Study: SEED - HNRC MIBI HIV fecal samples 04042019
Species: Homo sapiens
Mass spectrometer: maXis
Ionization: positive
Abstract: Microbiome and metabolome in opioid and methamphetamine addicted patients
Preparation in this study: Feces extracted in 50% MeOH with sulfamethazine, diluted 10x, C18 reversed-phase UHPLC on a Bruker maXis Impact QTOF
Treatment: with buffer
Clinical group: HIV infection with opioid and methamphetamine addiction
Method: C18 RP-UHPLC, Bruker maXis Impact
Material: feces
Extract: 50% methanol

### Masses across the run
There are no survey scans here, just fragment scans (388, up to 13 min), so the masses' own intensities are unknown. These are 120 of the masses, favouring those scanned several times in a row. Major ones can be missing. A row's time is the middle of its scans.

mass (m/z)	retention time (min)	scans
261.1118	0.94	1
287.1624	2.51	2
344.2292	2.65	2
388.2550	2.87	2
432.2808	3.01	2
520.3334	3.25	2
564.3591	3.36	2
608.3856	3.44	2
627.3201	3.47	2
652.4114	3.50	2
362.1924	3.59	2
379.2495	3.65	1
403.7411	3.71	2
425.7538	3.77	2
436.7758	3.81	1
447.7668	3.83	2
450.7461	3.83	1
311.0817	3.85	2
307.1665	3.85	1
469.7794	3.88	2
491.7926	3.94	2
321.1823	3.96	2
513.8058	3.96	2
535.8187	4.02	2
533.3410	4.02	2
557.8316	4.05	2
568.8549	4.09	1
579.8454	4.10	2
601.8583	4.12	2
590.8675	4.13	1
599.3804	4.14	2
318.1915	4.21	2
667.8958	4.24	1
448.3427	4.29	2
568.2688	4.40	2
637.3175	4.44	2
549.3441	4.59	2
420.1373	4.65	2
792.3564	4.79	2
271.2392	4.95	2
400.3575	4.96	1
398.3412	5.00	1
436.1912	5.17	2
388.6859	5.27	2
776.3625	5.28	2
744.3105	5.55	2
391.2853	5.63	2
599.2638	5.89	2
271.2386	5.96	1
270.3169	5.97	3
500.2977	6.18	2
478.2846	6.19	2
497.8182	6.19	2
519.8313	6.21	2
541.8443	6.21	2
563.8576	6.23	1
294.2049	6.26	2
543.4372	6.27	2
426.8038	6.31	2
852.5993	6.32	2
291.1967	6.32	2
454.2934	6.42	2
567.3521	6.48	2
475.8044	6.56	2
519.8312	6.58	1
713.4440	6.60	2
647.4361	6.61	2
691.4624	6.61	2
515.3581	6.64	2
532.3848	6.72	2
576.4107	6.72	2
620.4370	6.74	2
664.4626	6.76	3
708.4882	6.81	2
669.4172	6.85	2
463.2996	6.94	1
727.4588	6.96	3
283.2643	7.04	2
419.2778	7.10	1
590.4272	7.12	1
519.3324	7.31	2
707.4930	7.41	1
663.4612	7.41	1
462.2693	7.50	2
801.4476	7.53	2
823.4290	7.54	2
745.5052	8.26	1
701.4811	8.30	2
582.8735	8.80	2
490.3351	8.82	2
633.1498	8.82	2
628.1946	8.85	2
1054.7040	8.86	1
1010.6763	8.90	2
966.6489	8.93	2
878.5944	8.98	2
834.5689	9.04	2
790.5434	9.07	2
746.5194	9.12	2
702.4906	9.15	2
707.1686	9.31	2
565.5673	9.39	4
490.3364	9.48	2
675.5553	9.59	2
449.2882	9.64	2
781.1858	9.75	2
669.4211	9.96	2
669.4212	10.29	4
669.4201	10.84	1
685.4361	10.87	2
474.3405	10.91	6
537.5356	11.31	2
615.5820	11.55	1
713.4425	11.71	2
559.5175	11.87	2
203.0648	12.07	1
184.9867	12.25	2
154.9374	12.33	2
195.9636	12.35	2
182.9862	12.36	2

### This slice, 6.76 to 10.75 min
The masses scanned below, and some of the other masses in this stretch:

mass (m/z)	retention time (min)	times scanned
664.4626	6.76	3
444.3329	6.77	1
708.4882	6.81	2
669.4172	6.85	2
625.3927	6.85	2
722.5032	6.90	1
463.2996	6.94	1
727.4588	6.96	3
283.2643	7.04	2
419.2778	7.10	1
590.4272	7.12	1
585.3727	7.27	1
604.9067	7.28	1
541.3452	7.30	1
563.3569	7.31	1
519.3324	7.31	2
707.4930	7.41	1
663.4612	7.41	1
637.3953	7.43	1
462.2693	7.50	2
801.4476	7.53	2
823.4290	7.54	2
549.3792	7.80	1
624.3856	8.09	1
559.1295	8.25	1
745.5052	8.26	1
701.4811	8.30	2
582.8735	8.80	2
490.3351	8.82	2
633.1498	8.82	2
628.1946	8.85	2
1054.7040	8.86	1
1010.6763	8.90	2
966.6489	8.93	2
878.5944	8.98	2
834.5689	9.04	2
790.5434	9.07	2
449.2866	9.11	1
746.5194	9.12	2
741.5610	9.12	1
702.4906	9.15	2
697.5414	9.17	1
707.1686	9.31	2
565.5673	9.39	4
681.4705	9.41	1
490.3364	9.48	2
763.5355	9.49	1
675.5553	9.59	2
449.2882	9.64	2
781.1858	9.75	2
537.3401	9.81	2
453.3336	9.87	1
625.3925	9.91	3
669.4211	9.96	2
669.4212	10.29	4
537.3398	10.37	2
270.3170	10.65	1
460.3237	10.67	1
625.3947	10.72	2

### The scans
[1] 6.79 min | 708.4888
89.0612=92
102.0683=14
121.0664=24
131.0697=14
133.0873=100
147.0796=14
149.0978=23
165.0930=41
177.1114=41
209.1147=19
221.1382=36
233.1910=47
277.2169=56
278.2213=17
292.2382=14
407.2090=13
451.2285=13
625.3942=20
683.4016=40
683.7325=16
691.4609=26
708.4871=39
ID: Tentatively Octoxynol-11, CC(C)(C)CC(C)(C)c1ccc(OCCOCCOCCOCCOCCOCCOCCOCCOCCOCCOCCO)cc1 (C36H66O12, [M+NH4]+).
Ranked candidates for C36H66O12 [M+NH4]+:
- Octoxynol-11, CC(C)(C)CC(C)(C)c1ccc(OCCOCCOCCOCCOCCOCCOCCOCCOCCOCCOCCO)cc1, p=52%
- CCCCCCCCc1ccc(OCCOCCOCCOCCOCCOCCOCCOCCOCCOCCOCCO)cc1, p=8%
- none of these, p=40%
Peak formulas, by exact mass:
- m/z 708.4871 C36H70NO12+ (precursor)
- m/z 277.2169 C18H29O2+
- m/z 233.1910 C16H25O+
- m/z 221.1382 C10H21O5+
- m/z 165.0930 C10H13O2+
- m/z 149.0978 C10H13O+
- m/z 121.0664 C8H9O+
- m/z 89.0612 C4H9O2+

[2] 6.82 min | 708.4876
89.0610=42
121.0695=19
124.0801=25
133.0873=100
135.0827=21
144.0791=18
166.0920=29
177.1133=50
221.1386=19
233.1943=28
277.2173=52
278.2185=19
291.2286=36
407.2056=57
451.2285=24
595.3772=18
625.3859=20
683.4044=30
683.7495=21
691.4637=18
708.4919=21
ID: C36H70NO12+; most likely C36H66O12 as [M+NH4]+. No structure assigned. A better scan would help confirm this.
Ranked candidates for C36H66O12 [M+NH4]+:
- Octoxynol-11, CC(C)(C)CC(C)(C)c1ccc(OCCOCCOCCOCCOCCOCCOCCOCCOCCOCCOCCO)cc1, p=46%
- CCCCCCCCc1ccc(OCCOCCOCCOCCOCCOCCOCCOCCOCCOCCOCCO)cc1, p=10%
- none of these, p=44%
Peak formulas, by exact mass:
- m/z 708.4919 C36H70NO12+ (precursor)
- m/z 691.4637 C36H67O12+ (loss of NH3)
- m/z 595.3772 C29H55O12+
- m/z 277.2173 C18H29O2+
- m/z 221.1386 C10H21O5+
- m/z 177.1133 C8H17O4+
- m/z 135.0827 C9H11O+
- m/z 89.0610 C4H9O2+

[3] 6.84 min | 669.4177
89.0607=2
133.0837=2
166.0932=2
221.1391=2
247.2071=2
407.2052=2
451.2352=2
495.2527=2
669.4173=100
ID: Ion formula C34H62NaO11+; adduct and structure open. Class: Benzene and substituted derivatives. This ion alone may not settle the call.
Peak formulas, by exact mass:
- m/z 669.4173 C34H62NaO11+ (precursor)
- m/z 451.2352 C22H36NaO8+
- m/z 407.2052 C20H32NaO7+
- m/z 221.1391 C10H21O5+
- m/z 89.0607 C4H9O2+

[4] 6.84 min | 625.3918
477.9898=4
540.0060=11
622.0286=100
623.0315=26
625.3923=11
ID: Ion formula C32H58NaO10+; adduct and structure open. This ion alone may not settle the call. Some main peaks are unassigned, so the spectrum may be mixed.

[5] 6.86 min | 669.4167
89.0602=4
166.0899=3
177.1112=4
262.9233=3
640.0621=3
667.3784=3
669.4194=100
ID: Tentative composition C34H62NaO11+. This ion alone may not settle the call.

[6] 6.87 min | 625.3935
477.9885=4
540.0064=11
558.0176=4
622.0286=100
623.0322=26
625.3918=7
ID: Ion formula C32H58NaO10+; adduct and structure open. This ion alone may not settle the call. Some main peaks are unassigned, so the spectrum may be mixed.

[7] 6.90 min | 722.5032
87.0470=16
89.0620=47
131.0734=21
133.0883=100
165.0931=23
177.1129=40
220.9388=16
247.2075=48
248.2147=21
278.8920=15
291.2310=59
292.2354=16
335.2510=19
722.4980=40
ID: Tentative composition C37H72NO12+.
Peak formulas, by exact mass:
- m/z 247.2075 C17H27O+
- m/z 177.1129 C8H17O4+
- m/z 165.0931 C10H13O2+

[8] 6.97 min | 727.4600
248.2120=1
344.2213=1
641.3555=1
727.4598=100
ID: C37H68NaO12+; most likely C37H68O12 as [M+Na]+. No structure assigned. A better scan would help confirm this.
Ranked candidates for C37H68O12 [M+Na]+:
- CCCCCCCCCc1ccc(OCCOCCOCCOCCOCCOCCOCCOCCOCCOCCOCCO)cc1, p=35%
- none of these, p=65%
Peak formulas, by exact mass:
- m/z 727.4598 C37H68NaO12+ (precursor)
- m/z 641.3555 C31H54NaO12+ (loss of C6H14)

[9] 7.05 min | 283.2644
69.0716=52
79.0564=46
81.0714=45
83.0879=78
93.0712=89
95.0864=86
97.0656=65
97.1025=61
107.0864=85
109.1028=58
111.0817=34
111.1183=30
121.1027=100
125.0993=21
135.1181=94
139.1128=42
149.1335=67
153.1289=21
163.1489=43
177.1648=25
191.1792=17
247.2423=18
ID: C18H35O2+; most likely C18H34O2 as [M+H]+. No structure assigned. Class: Fatty Acyls.
Peak formulas, by exact mass:
- m/z 247.2423 C18H31+ (loss of 2 H2O)
- m/z 153.1289 C10H17O+
- m/z 149.1335 C11H17+
- m/z 139.1128 C9H15O+
- m/z 135.1181 C10H15+
- m/z 121.1027 C9H13+
- m/z 111.1183 C8H15+
- m/z 111.0817 C7H11O+
- m/z 109.1028 C8H13+
- m/z 107.0864 C8H11+
- m/z 97.1025 C7H13+
- m/z 97.0656 C6H9O+
- m/z 95.0864 C7H11+
- m/z 93.0712 C7H9+
- m/z 81.0714 C6H9+
- m/z 69.0716 C5H9+

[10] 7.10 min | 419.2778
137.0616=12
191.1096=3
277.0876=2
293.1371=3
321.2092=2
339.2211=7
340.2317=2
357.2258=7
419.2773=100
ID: C23H40NaO5+; most likely C23H40O5 as [M+Na]+. No structure assigned. This ion alone may not settle the call.
Peak formulas, by exact mass:
- m/z 419.2773 C23H40NaO5+ (precursor)
- m/z 339.2211 C19H31O5+ (loss of C4H9Na)
- m/z 321.2092 C19H29O4+
- m/z 293.1371 C14H22NaO5+
- m/z 191.1096 C12H15O2+
- m/z 137.0616 C8H9O2+

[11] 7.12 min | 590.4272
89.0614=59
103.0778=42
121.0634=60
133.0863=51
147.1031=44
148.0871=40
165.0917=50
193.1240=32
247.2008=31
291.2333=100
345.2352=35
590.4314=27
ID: Tentatively CCCCCCCCCc1ccc(OCCOCCOCCOCCOCCOCCOCCOCCO)cc1 (C31H56O9, [M+NH4]+).
Ranked candidates for C31H56O9 [M+NH4]+:
- CCCCCCCCCc1ccc(OCCOCCOCCOCCOCCOCCOCCOCCO)cc1, p=63%
- none of these, p=37%
Peak formulas, by exact mass:
- m/z 590.4314 C31H60NO9+ (precursor)
- m/z 291.2333 C19H31O2+
- m/z 193.1240 C12H17O2+
- m/z 165.0917 C10H13O2+
- m/z 147.1031 C7H15O3+

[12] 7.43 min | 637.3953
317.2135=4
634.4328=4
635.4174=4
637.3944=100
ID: Ion formula C33H58NaO10+; adduct and structure open. This ion alone may not settle the call.

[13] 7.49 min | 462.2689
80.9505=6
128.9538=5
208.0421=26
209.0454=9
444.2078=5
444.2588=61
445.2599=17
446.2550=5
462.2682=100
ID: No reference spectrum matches. Ranked ion formulas (unconfirmed): C26H40NO4S+, score 0.24. Mass differences fit H2O to 444.2588.

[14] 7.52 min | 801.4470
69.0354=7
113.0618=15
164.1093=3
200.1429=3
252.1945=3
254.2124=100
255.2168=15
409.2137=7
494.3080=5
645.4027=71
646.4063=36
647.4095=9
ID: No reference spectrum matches. No formula scored well. By mass alone: 113.0618 C6H9O2+, 69.0354 C4H5O+.

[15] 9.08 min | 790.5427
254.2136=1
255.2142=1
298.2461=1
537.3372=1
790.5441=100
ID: Tentative composition C45H77NO8P+. A better scan would help confirm this.
Peak formulas, by exact mass:
- m/z 790.5441 C45H77NO8P+ (precursor)
- m/z 537.3372 C30H50O6P+
- m/z 255.2142 C19H27+
- m/z 254.2136 C15H28NO2+

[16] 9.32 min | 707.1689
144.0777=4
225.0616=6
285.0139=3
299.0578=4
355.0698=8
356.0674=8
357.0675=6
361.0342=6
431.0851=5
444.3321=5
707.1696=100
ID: Reads as siloxane background ion. A better scan would help confirm this.

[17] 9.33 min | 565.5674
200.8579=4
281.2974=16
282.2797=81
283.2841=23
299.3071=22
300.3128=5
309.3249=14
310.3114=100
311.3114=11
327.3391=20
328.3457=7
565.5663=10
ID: [M+H]+ of C36H72N2O2; probably N-[2-(hexadecanoylamino)ethyl]octadecanamide, CCCCCCCCCCCCCCCCCC(=O)NCCNC(=O)CCCCCCCCCCCCCCC or a near isomer. Class: Fatty Acyls.
Peak formulas, by exact mass:
- m/z 565.5663 C36H73N2O2+ (precursor)
- m/z 327.3391 C20H43N2O+
- m/z 310.3114 C20H40NO+
- m/z 299.3071 C18H39N2O+
- m/z 282.2797 C18H36NO+
- m/z 281.2974 C18H37N2+

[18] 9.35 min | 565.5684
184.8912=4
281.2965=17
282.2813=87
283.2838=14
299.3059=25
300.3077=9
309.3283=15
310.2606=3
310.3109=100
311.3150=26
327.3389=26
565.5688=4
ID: [M+H]+ of C36H72N2O2; probably N-[2-(hexadecanoylamino)ethyl]octadecanamide, CCCCCCCCCCCCCCCCCC(=O)NCCNC(=O)CCCCCCCCCCCCCCC or a near isomer. Class: Fatty Acyls.
Peak formulas, by exact mass:
- m/z 565.5688 C36H73N2O2+ (precursor)
- m/z 327.3389 C20H43N2O+
- m/z 310.3109 C20H40NO+
- m/z 309.3283 C20H41N2+
- m/z 299.3059 C18H39N2O+
- m/z 282.2813 C18H36NO+
- m/z 281.2965 C18H37N2+

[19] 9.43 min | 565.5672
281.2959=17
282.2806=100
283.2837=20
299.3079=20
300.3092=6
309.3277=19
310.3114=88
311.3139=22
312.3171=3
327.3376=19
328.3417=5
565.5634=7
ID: [M+H]+ of C36H72N2O2; probably N-[2-(hexadecanoylamino)ethyl]octadecanamide, CCCCCCCCCCCCCCCCCC(=O)NCCNC(=O)CCCCCCCCCCCCCCC or a near isomer. Class: Fatty Acyls.
Peak formulas, by exact mass:
- m/z 327.3376 C20H43N2O+
- m/z 310.3114 C20H40NO+
- m/z 309.3277 C20H41N2+
- m/z 299.3079 C18H39N2O+
- m/z 282.2806 C18H36NO+
- m/z 281.2959 C18H37N2+

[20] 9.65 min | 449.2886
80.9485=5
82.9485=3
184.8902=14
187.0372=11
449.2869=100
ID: Ion formula C24H42NaO6+; adduct and structure open. This ion alone may not settle the call.

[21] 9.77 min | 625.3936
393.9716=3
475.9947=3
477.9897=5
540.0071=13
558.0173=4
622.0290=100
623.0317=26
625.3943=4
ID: Tentative composition C32H58NaO10+. This ion alone may not settle the call. Some main peaks are unassigned, so the spectrum may be mixed.

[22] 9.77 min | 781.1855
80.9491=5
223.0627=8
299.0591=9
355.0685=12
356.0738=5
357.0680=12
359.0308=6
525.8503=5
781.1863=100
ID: Reads as siloxane background ion.

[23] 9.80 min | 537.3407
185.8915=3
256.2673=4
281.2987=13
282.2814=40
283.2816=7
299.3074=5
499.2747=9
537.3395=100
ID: Tentative composition C28H50NaO8+. This ion alone may not settle the call.

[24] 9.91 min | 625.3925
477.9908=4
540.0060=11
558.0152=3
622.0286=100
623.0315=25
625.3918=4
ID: Ion formula C32H58NaO10+; adduct and structure open. This ion alone may not settle the call. Some main peaks are unassigned, so the spectrum may be mixed.

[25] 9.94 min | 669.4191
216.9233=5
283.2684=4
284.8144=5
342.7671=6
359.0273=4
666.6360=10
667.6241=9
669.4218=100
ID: Ion formula C34H62NaO11+; adduct and structure open. This ion alone may not settle the call.

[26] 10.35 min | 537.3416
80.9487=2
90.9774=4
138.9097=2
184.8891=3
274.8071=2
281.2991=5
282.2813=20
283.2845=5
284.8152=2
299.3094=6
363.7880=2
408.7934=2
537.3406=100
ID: Tentative composition C28H50NaO8+. This ion alone may not settle the call.

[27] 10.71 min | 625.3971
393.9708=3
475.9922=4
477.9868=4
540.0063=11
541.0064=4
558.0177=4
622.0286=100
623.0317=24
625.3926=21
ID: Tentative composition C32H58NaO10+. This ion alone may not settle the call. Some main peaks are unassigned, so the spectrum may be mixed.

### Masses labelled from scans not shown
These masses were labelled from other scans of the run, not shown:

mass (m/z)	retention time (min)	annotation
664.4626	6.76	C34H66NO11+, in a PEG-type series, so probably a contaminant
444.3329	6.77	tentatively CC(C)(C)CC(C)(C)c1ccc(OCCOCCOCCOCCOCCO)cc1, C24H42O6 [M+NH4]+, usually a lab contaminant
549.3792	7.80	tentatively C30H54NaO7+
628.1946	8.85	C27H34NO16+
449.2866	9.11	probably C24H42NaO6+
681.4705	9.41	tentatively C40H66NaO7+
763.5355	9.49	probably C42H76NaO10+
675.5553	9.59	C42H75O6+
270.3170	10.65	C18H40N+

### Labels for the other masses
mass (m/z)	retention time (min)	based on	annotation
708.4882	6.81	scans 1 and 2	tentatively Octoxynol-11, C36H66O12 [M+NH4]+, usually a lab contaminant
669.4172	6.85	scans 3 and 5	probably C34H62NaO11+
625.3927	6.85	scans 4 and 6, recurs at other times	probably C32H58NaO10+ (the spectrum may be mixed) (perhaps background, or a peak's tail)
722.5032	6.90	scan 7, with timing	probably [M+NH4]+ of the molecule that gives 727.4588 (C37H68O12)
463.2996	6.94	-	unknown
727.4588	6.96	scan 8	probably C37H68O12 [M+Na]+
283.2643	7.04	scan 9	probably C18H34O2 [M+H]+
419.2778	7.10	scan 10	probably C23H40O5 [M+Na]+
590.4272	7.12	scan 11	tentatively CCCCCCCCCc1ccc(OCCOCCOCCOCCOCCOCCOCCOCCO)cc1, C31H56O9 [M+NH4]+, usually a lab contaminant
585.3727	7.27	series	probably a PEG-type polymer or detergent, in a series with steps of C2H4O
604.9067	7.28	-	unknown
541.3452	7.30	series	probably a PEG-type polymer or detergent, in a series with steps of C2H4O
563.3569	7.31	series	probably a PEG-type polymer or detergent, in a series with steps of C2H4O
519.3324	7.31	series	probably a PEG-type polymer or detergent, in a series with steps of C2H4O
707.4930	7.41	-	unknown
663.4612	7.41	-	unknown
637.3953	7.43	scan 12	probably C33H58NaO10+
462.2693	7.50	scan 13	unknown
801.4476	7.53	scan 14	unknown
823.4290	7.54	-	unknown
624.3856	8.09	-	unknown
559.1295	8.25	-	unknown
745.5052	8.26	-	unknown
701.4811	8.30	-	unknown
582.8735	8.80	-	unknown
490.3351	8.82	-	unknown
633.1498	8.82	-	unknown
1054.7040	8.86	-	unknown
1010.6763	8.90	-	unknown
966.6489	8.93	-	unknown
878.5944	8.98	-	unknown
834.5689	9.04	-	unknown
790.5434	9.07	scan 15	tentatively C45H77NO8P+
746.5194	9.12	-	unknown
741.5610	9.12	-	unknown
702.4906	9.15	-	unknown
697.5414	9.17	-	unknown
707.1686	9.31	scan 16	probably a siloxane background ion
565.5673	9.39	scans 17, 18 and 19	likely N-[2-(hexadecanoylamino)ethyl]octadecanamide or an isomer, C36H72N2O2 [M+H]+, usually a lab contaminant
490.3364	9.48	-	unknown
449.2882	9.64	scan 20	probably C24H42NaO6+
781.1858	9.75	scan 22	probably a siloxane background ion
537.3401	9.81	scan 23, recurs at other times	tentatively C28H50NaO8+ (perhaps background, or a peak's tail)
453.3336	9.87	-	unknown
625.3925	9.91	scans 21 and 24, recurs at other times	tentatively C32H58NaO10+ (the spectrum may be mixed) (perhaps background, or a peak's tail)
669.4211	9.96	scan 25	probably C34H62NaO11+
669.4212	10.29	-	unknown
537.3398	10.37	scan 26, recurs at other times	tentatively C28H50NaO8+ (perhaps background, or a peak's tail)
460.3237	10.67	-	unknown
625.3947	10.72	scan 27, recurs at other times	tentatively C32H58NaO10+ (the spectrum may be mixed) (perhaps background, or a peak's tail)

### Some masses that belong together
- At 6.96 min, 2 masses probably come from one molecule, C37H68O12: 727.4588 [M+Na]+ and 722.5032 [M+NH4]+.